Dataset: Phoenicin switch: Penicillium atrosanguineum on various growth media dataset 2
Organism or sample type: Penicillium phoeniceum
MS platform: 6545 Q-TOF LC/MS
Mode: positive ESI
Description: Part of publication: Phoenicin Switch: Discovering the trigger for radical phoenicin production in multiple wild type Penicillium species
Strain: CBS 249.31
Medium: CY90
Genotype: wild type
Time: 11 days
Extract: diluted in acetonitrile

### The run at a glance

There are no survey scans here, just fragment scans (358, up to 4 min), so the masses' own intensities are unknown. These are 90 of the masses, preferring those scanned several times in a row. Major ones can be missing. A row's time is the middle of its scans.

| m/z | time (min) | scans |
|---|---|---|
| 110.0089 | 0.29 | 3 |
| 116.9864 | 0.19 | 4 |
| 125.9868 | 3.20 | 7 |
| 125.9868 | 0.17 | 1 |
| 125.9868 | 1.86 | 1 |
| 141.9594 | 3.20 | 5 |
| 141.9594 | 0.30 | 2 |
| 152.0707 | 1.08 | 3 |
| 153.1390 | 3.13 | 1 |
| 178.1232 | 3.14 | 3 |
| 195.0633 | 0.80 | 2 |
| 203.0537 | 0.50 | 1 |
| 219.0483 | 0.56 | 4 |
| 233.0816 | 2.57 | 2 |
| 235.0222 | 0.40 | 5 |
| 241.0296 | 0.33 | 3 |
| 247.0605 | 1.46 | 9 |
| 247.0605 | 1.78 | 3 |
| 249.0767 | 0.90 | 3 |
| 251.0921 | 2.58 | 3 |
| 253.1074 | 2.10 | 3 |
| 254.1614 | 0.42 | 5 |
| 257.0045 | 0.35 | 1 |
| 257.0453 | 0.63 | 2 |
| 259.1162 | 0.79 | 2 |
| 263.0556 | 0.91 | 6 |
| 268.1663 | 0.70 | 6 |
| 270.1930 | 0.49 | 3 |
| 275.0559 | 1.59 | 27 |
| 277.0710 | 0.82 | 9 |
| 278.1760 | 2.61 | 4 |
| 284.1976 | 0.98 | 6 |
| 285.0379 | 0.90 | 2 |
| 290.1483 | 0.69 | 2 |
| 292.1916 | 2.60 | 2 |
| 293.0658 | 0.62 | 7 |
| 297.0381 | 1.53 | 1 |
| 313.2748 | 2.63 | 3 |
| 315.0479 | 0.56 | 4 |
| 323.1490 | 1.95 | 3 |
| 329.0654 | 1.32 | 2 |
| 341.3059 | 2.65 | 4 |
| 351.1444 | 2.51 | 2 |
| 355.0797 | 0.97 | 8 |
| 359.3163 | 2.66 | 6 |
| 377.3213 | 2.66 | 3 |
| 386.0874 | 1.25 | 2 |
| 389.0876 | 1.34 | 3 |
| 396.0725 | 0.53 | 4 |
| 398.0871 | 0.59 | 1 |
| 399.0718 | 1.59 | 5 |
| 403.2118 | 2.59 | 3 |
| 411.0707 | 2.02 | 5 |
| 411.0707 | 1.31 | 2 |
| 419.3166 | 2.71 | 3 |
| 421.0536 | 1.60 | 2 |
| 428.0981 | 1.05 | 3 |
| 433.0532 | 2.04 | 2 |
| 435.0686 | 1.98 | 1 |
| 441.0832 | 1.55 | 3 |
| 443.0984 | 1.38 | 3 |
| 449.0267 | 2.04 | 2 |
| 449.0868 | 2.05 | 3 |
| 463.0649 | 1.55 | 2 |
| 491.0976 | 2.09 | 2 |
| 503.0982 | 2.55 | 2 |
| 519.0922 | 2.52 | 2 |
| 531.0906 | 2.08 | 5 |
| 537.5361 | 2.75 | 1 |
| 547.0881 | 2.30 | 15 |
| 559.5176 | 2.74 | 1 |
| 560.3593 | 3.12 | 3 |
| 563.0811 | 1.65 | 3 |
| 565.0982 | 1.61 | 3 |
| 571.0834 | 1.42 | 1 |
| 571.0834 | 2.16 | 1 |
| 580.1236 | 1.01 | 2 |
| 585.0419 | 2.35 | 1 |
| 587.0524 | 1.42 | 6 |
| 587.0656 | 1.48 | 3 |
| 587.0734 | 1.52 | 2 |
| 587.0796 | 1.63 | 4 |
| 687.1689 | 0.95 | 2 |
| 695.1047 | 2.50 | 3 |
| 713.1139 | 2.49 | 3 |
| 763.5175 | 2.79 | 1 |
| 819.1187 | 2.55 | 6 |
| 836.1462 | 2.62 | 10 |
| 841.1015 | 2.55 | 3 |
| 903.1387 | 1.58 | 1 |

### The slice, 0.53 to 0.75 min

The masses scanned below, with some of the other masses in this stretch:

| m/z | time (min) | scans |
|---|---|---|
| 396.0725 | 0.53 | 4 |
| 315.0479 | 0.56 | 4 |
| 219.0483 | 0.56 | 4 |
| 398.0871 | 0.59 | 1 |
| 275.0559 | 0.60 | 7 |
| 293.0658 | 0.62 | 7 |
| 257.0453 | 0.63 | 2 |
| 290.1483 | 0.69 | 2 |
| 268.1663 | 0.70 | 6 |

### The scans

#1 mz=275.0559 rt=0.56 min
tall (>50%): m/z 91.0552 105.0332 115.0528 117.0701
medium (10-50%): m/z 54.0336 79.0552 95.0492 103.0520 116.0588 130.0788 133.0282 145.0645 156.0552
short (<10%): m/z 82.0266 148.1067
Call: Tentative composition C14H11O6+. A better scan would help confirm this.
Peak assignments:
  145.0645 = C10H9O+
  133.0282 = C8H5O2+
  115.0528 = C9H7+
  105.0332 = C7H5O+
  95.0492 = C6H7O+
  91.0552 = C7H7+
  79.0552 = C6H7+

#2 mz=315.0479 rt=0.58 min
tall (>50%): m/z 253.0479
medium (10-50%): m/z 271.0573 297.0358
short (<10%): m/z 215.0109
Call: C14H12NaO7+; most likely C14H12O7 as [M+Na]+. No structure assigned. This ion alone may not settle the call.
Peak assignments:
  297.0358 = C14H10NaO6+ (loss of H2O)
  271.0573 = C13H12NaO5+ (loss of CO2)
  253.0479 = C13H10NaO4+ (loss of CH2O3)

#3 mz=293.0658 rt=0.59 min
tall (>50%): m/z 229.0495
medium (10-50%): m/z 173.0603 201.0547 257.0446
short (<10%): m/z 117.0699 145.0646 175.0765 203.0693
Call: Elutes with scan 2, and together they fit one molecule, C14H12O7, as [M+Na]+ there and [M+H]+ here. That would make the ion C14H13O7+.
Peak assignments:
  257.0446 = C14H9O5+ (loss of 2 H2O)
  229.0495 = C13H9O4+ (loss of CH2O2 + H2O)
  203.0693 = C12H11O3+ (loss of C2H2O4)
  201.0547 = C12H9O3+ (loss of C2H4O4)
  175.0765 = C11H11O2+
  173.0603 = C11H9O2+
  145.0646 = C10H9O+
  117.0699 = C9H9+

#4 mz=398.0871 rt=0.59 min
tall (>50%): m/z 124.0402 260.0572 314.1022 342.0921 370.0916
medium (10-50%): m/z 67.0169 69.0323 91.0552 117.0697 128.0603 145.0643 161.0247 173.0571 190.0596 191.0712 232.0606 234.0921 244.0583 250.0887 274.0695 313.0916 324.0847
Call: Losses from the precursor: CO to 370.0916, C2H2O3 to 324.0847. Formula: undetermined. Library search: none.

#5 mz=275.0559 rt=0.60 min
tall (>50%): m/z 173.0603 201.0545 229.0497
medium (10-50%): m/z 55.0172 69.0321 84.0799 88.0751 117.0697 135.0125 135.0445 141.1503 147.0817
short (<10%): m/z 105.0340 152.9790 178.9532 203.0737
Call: Losses from the precursor: CH2O2 to 229.0497, C2H2O3 to 201.0545. Low-mass fragments fit 88.0751 C4H10NO+, 84.0799 C5H10N+, 55.0172 C3H3O+. Possible markers: 84.0799 (lysine or pipecolate immonium). Formula: undetermined. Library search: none.

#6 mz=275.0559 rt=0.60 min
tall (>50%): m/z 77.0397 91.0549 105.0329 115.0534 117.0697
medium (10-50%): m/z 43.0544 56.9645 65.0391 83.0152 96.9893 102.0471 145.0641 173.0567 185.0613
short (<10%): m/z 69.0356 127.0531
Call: Tentative composition C14H11O6+. A better scan would help confirm this.
Peak assignments:
  185.0613 = C12H9O2+ (loss of C2H2O4)
  145.0641 = C10H9O+
  127.0531 = C10H7+
  115.0534 = C9H7+
  105.0329 = C7H5O+
  91.0549 = C7H7+
  77.0397 = C6H5+
  65.0391 = C5H5+

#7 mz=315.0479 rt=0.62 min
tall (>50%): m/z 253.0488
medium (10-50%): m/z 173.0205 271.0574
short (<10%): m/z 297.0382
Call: C14H12NaO7+; most likely C14H12O7 as [M+Na]+. No structure assigned. This ion alone may not settle the call.
Peak assignments:
  297.0382 = C14H10NaO6+ (loss of H2O)
  271.0574 = C13H12NaO5+ (loss of CO2)
  253.0488 = C13H10NaO4+ (loss of CH2O3)
  173.0205 = C8H6NaO3+

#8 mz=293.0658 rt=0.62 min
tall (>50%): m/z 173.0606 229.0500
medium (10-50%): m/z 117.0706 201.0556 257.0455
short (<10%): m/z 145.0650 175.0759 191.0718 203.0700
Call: Appears at about the same time as scan 2, and together they fit one molecule, C14H12O7, as [M+Na]+ there and [M+H]+ here. That would make the ion C14H13O7+.
Peak assignments:
  257.0455 = C14H9O5+ (loss of 2 H2O)
  229.0500 = C13H9O4+ (loss of CH2O2 + H2O)
  203.0700 = C12H11O3+ (loss of C2H2O4)
  201.0556 = C12H9O3+ (loss of C2H4O4)
  191.0718 = C11H11O3+
  175.0759 = C11H11O2+
  173.0606 = C11H9O2+
  145.0650 = C10H9O+
  117.0706 = C9H9+

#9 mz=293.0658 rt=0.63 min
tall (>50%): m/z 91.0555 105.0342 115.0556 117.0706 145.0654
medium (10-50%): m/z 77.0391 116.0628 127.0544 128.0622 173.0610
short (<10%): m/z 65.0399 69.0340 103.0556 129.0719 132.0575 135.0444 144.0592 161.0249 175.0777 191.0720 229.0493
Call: Appears at about the same time as scan 2, and the two masses fit one molecule, C14H12O7, as [M+Na]+ there and [M+H]+ here. So this ion is probably C14H13O7+.
Peak assignments:
  229.0493 = C13H9O4+ (loss of CH2O2 + H2O)
  191.0720 = C11H11O3+
  173.0610 = C11H9O2+
  145.0654 = C10H9O+
  135.0444 = C8H7O2+
  127.0544 = C10H7+
  117.0706 = C9H9+
  115.0556 = C9H7+
  105.0342 = C7H5O+
  103.0556 = C8H7+
  91.0555 = C7H7+
  77.0391 = C6H5+
  69.0340 = C4H5O+
  65.0399 = C5H5+

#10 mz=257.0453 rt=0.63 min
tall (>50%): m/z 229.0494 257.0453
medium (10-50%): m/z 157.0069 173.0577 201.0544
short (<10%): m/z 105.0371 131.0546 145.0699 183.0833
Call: Tentative composition C14H9O5+.
Peak assignments:
  257.0453 = C14H9O5+ precursor
  229.0494 = C13H9O4+ (loss of CO)
  201.0544 = C12H9O3+ (loss of C2O2)
  173.0577 = C11H9O2+ (loss of C3O3)

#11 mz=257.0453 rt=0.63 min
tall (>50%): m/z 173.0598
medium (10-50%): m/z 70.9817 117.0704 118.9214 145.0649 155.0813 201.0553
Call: Tentative composition C14H9O5+. This ion alone may not settle the call.

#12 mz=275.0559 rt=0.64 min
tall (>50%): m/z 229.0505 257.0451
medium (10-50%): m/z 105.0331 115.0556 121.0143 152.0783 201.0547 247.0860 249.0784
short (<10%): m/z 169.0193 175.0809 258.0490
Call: C14H11O6+; most likely C14H10O6 as [M+H]+. No structure assigned.
Peak assignments:
  257.0451 = C14H9O5+ (loss of H2O)
  229.0505 = C13H9O4+ (loss of CH2O2)
  201.0547 = C12H9O3+ (loss of C2H2O3)
  121.0143 = C3H5O5+
  115.0556 = C9H7+
  105.0331 = C7H5O+

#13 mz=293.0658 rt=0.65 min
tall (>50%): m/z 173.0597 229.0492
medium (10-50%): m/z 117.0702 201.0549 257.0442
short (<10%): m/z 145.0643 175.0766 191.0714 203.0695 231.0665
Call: Comes out with scan 2, and together they fit one molecule, C14H12O7, as [M+Na]+ there and [M+H]+ here. The ion is then C14H13O7+.
Peak assignments:
  257.0442 = C14H9O5+ (loss of 2 H2O)
  231.0665 = C13H11O4+ (loss of CH2O3)
  229.0492 = C13H9O4+ (loss of CH2O2 + H2O)
  203.0695 = C12H11O3+ (loss of C2H2O4)
  201.0549 = C12H9O3+ (loss of C2H4O4)
  191.0714 = C11H11O3+
  175.0766 = C11H11O2+
  173.0597 = C11H9O2+
  145.0643 = C10H9O+
  117.0702 = C9H9+

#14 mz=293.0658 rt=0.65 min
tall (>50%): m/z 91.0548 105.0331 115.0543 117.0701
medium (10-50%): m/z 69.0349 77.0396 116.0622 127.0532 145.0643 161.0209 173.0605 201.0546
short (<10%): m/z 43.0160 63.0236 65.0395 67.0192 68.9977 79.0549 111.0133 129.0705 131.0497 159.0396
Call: Comes out with scan 2, and together they fit one molecule, C14H12O7, as [M+Na]+ there and [M+H]+ here. That would make the ion C14H13O7+.
Peak assignments:
  201.0546 = C12H9O3+ (loss of C2H4O4)
  173.0605 = C11H9O2+
  145.0643 = C10H9O+
  131.0497 = C9H7O+
  129.0705 = C10H9+
  127.0532 = C10H7+
  117.0701 = C9H9+
  115.0543 = C9H7+
  105.0331 = C7H5O+
  91.0548 = C7H7+
  79.0549 = C6H7+
  77.0396 = C6H5+
  69.0349 = C4H5O+
  68.9977 = C3HO2+
  67.0192 = C4H3O+
  65.0395 = C5H5+
  63.0236 = C5H3+
  43.0160 = C2H3O+

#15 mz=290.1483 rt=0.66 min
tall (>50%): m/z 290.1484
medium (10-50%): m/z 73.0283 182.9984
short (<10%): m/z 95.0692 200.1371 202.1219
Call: C13H21N3NaO3+; most likely C13H21N3O3 as [M+Na]+. No structure assigned. Class: Carboxylic acids and derivatives. This ion alone may not settle the call.
Peak assignments:
  290.1484 = C13H21N3NaO3+ precursor
  73.0283 = C3H5O2+

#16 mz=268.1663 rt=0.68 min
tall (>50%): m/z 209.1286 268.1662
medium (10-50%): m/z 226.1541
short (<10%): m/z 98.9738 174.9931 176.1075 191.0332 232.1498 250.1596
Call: Elutes with scan 15, and together they fit one molecule, C13H21N3O3, as [M+Na]+ there and [M+H]+ here. That would make the ion C13H22N3O3+.
Chance of each structure for C13H21N3O3 [M+H]+:
  CC(=O)NCCCCC1NC(=O)C2CCCN2C1=O (in silico): 0.21
  other: 0.79
Peak assignments:
  268.1662 = C13H22N3O3+ precursor
  226.1541 = C11H20N3O2+ (loss of C2H2O)
  209.1286 = C11H17N2O2+ (loss of C2H5NO)
  176.1075 = C11H14NO+ (loss of C2H8N2O2)

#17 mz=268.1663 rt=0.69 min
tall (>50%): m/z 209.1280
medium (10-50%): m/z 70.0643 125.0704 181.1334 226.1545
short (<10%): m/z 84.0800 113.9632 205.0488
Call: Appears at about the same time as scan 15, and together they fit one molecule, C13H21N3O3, as [M+Na]+ there and [M+H]+ here. That would make the ion C13H22N3O3+.
Chance of each structure for C13H21N3O3 [M+H]+:
  CC(=O)NCCCCC1NC(=O)C2CCCN2C1=O (in silico): 0.21
  other: 0.79
Peak assignments:
  226.1545 = C11H20N3O2+ (loss of C2H2O)
  209.1280 = C11H17N2O2+ (loss of C2H5NO)
  181.1334 = C10H17N2O+ (loss of C3H5NO2)
  125.0704 = C6H9N2O+
  84.0800 = C5H10N+
  70.0643 = C4H8N+

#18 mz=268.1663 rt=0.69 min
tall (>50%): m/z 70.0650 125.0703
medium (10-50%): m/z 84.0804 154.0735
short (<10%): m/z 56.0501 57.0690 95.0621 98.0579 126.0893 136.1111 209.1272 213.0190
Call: Comes out with scan 15, and together they fit one molecule, C13H21N3O3, as [M+Na]+ there and [M+H]+ here. That would make the ion C13H22N3O3+.
Chance of each structure for C13H21N3O3 [M+H]+:
  CC(=O)NCCCCC1NC(=O)C2CCCN2C1=O (in silico): 0.18
  other: 0.82
Peak assignments:
  209.1272 = C11H17N2O2+ (loss of C2H5NO)
  136.1111 = C9H14N+
  126.0893 = C7H12NO+
  125.0703 = C6H9N2O+
  98.0579 = C5H8NO+
  84.0804 = C5H10N+
  70.0650 = C4H8N+
  57.0690 = C4H9+
  56.0501 = C3H6N+

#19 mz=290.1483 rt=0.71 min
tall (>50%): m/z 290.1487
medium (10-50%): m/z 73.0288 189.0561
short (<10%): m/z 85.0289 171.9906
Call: C13H21N3NaO3+; most likely C13H21N3O3 as [M+Na]+. No structure assigned. This ion alone may not settle the call.
Peak assignments:
  290.1487 = C13H21N3NaO3+ precursor
  85.0289 = C4H5O2+
  73.0288 = C3H5O2+

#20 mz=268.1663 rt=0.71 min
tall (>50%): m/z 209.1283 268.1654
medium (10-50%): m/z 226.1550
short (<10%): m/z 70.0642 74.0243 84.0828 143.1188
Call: Appears at about the same time as scan 15, and together they fit one molecule, C13H21N3O3, as [M+Na]+ there and [M+H]+ here. That would make the ion C13H22N3O3+.
Chance of each structure for C13H21N3O3 [M+H]+:
  CC(=O)NCCCCC1NC(=O)C2CCCN2C1=O (in silico): 0.21
  other: 0.79
Peak assignments:
  268.1654 = C13H22N3O3+ precursor
  226.1550 = C11H20N3O2+ (loss of C2H2O)
  209.1283 = C11H17N2O2+ (loss of C2H5NO)
  143.1188 = C7H15N2O+
  74.0243 = C2H4NO2+
  70.0642 = C4H8N+

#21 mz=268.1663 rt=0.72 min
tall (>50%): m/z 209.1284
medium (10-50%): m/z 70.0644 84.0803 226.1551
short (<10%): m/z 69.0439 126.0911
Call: Elutes with scan 15, and the two masses fit one molecule, C13H21N3O3, as [M+Na]+ there and [M+H]+ here. The ion is then C13H22N3O3+.
Chance of each structure for C13H21N3O3 [M+H]+:
  CC(=O)NCCCCC1NC(=O)C2CCCN2C1=O (in silico): 0.21
  other: 0.79
Peak assignments:
  226.1551 = C11H20N3O2+ (loss of C2H2O)
  209.1284 = C11H17N2O2+ (loss of C2H5NO)
  126.0911 = C7H12NO+
  84.0803 = C5H10N+
  70.0644 = C4H8N+
  69.0439 = C3H5N2+

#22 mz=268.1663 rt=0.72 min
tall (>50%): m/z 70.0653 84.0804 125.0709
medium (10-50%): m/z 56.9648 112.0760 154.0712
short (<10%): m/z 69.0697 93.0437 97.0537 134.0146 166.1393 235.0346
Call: Elutes with scan 15, and the two masses fit one molecule, C13H21N3O3, as [M+Na]+ there and [M+H]+ here. That would make the ion C13H22N3O3+.
Chance of each structure for C13H21N3O3 [M+H]+:
  CC(=O)NCCCCC1NC(=O)C2CCCN2C1=O (in silico): 0.18
  other: 0.82
Peak assignments:
  125.0709 = C6H9N2O+
  112.0760 = C6H10NO+
  93.0437 = C5H5N2+
  84.0804 = C5H10N+
  70.0653 = C4H8N+
  69.0697 = C5H9+

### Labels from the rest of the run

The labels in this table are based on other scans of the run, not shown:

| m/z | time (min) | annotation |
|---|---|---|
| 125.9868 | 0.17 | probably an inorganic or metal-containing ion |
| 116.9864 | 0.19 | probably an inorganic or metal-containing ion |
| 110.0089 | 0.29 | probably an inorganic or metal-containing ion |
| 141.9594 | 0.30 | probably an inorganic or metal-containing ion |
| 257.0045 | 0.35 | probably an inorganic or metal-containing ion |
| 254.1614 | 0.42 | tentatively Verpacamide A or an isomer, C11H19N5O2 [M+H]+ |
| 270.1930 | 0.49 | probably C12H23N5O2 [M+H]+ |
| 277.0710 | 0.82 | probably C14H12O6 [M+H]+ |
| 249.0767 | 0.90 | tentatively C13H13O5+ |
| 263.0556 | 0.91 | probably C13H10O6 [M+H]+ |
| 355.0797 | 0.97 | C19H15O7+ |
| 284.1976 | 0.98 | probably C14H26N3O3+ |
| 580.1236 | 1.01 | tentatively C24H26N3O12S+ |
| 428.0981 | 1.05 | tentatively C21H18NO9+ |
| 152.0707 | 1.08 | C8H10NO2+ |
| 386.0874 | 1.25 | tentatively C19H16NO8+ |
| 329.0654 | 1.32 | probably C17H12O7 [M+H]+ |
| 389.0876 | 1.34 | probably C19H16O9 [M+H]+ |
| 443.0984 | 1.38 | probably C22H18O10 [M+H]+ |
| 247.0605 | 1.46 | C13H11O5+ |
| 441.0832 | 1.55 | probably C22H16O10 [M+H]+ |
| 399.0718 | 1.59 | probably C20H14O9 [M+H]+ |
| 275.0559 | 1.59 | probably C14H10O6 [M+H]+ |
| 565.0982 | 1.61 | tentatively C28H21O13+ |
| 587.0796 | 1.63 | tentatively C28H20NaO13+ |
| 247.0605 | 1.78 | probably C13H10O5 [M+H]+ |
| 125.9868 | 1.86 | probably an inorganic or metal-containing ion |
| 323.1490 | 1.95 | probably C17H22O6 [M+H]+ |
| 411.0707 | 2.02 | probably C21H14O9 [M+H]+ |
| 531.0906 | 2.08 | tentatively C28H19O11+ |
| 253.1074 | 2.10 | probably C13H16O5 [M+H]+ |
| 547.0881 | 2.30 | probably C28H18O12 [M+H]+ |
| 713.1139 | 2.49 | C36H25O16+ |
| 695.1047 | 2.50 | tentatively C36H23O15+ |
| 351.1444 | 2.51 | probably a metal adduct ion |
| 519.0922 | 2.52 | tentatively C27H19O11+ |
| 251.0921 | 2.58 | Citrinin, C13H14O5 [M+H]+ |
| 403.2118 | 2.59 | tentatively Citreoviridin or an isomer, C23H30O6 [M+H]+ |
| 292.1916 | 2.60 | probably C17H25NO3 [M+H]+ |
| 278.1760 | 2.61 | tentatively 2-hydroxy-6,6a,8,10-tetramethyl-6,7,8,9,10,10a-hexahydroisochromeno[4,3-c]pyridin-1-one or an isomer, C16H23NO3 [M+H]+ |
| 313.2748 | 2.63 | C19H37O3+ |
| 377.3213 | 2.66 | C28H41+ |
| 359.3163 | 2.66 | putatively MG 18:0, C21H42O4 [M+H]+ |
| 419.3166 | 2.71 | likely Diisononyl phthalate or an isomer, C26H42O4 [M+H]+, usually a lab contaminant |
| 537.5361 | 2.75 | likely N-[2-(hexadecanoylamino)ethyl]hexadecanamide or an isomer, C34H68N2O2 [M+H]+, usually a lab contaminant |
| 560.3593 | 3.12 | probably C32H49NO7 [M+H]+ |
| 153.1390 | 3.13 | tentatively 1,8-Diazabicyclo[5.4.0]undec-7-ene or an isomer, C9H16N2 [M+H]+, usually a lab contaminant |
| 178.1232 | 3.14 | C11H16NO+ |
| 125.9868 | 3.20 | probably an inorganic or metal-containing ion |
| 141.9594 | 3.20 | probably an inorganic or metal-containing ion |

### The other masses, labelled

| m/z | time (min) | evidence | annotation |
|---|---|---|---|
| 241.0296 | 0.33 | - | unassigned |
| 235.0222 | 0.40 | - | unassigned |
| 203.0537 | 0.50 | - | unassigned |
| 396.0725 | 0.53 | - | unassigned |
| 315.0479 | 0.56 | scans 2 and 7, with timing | probably [M+Na]+ of the molecule that gives 293.0658 (C14H12O7) |
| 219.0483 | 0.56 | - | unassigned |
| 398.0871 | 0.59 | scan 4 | unassigned |
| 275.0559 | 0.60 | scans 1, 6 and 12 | probably C14H10O6 [M+H]+ |
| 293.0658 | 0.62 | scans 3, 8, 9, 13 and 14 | probably C14H12O7 [M+H]+ |
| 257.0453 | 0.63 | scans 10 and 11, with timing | probably [M+H-2H2O]+ of the molecule that gives 293.0658 (C14H12O7) |
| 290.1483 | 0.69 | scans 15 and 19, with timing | probably [M+Na]+ of the molecule that gives 268.1663 (C13H21N3O3) |
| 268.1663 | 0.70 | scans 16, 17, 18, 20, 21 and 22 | probably C13H21N3O3 [M+H]+ |
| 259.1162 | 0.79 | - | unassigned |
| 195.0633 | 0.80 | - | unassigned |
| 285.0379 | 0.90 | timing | probably [M+Na]+ of the molecule that gives 263.0556 (C13H10O6) |
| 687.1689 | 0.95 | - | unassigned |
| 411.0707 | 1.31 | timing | probably [M+Na]+ of the molecule that gives 389.0876 (C19H16O9) |
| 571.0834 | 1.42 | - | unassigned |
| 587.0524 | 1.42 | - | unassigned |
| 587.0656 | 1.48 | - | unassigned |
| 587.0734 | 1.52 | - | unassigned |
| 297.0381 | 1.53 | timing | probably [M+Na]+ of the molecule that gives 275.0559 (C14H10O6) |
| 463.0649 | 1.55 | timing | probably [M+Na]+ of the molecule that gives 441.0832 (C22H16O10) |
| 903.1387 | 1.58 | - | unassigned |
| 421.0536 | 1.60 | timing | probably [M+Na]+ of the molecule that gives 399.0718 (C20H14O9) |
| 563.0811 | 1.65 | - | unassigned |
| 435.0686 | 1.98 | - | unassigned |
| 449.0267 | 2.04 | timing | probably [M+K]+ of the molecule that gives 411.0707 (C21H14O9) |
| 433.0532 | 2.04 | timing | probably [M+Na]+ of the molecule that gives 411.0707 (C21H14O9) |
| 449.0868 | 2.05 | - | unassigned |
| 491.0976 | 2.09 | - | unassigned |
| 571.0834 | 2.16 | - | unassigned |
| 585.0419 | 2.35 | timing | probably [M+K]+ of the molecule that gives 547.0881 (C28H18O12) |
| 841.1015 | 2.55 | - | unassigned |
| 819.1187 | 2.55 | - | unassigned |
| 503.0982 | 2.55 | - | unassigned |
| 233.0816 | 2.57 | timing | probably [M+H-H2O]+ of the molecule that gives 251.0921 (Citrinin) |
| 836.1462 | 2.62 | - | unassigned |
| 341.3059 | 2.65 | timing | probably [M+H-H2O]+ of the molecule that gives 359.3163 (putatively MG 18:0) |
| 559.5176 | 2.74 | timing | probably [M+Na]+ of the molecule that gives 537.5361 (likely N-[2-(hexadecanoylamino)ethyl]hexadecanamide or an isomer), usually a lab contaminant |
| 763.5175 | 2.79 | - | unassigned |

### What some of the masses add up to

- At 0.62 min, 3 masses probably come from one molecule, C14H12O7: 293.0658 [M+H]+, 315.0479 [M+Na]+ and 257.0453 [M+H-2H2O]+.
- At 0.70 min, 2 masses probably come from one molecule, C13H21N3O3: 268.1663 [M+H]+ and 290.1483 [M+Na]+.
- At 0.91 min, 2 masses probably come from one molecule, C13H10O6: 263.0556 [M+H]+ and 285.0379 [M+Na]+.
- At 1.34 min, 2 masses probably come from one molecule, C19H16O9: 389.0876 [M+H]+ and 411.0707 [M+Na]+.
- At 1.55 min, 2 masses probably come from one molecule, C22H16O10: 441.0832 [M+H]+ and 463.0649 [M+Na]+.
- At 1.59 min, 2 masses probably come from one molecule, C20H14O9: 399.0718 [M+H]+ and 421.0536 [M+Na]+.
- At 1.59 min, 2 masses probably come from one molecule, C14H10O6: 275.0559 [M+H]+ and 297.0381 [M+Na]+.
- At 2.02 min, 3 masses probably come from one molecule, C21H14O9: 411.0707 [M+H]+, 433.0532 [M+Na]+ and 449.0267 [M+K]+.
- At 2.30 min, 2 masses probably come from one molecule, C28H18O12: 547.0881 [M+H]+ and 585.0419 [M+K]+.
- At 2.58 min, 2 masses probably come from one molecule, Citrinin (C13H14O5): 251.0921 [M+H]+ and 233.0816 [M+H-H2O]+.
- At 2.66 min, 2 masses probably come from one molecule, putatively MG 18:0 (C21H42O4): 359.3163 [M+H]+ and 341.3059 [M+H-H2O]+.
- At 2.75 min, 2 masses probably come from one molecule, likely N-[2-(hexadecanoylamino)ethyl]hexadecanamide or an isomer (C34H68N2O2), usually a lab contaminant: 537.5361 [M+H]+ and 559.5176 [M+Na]+.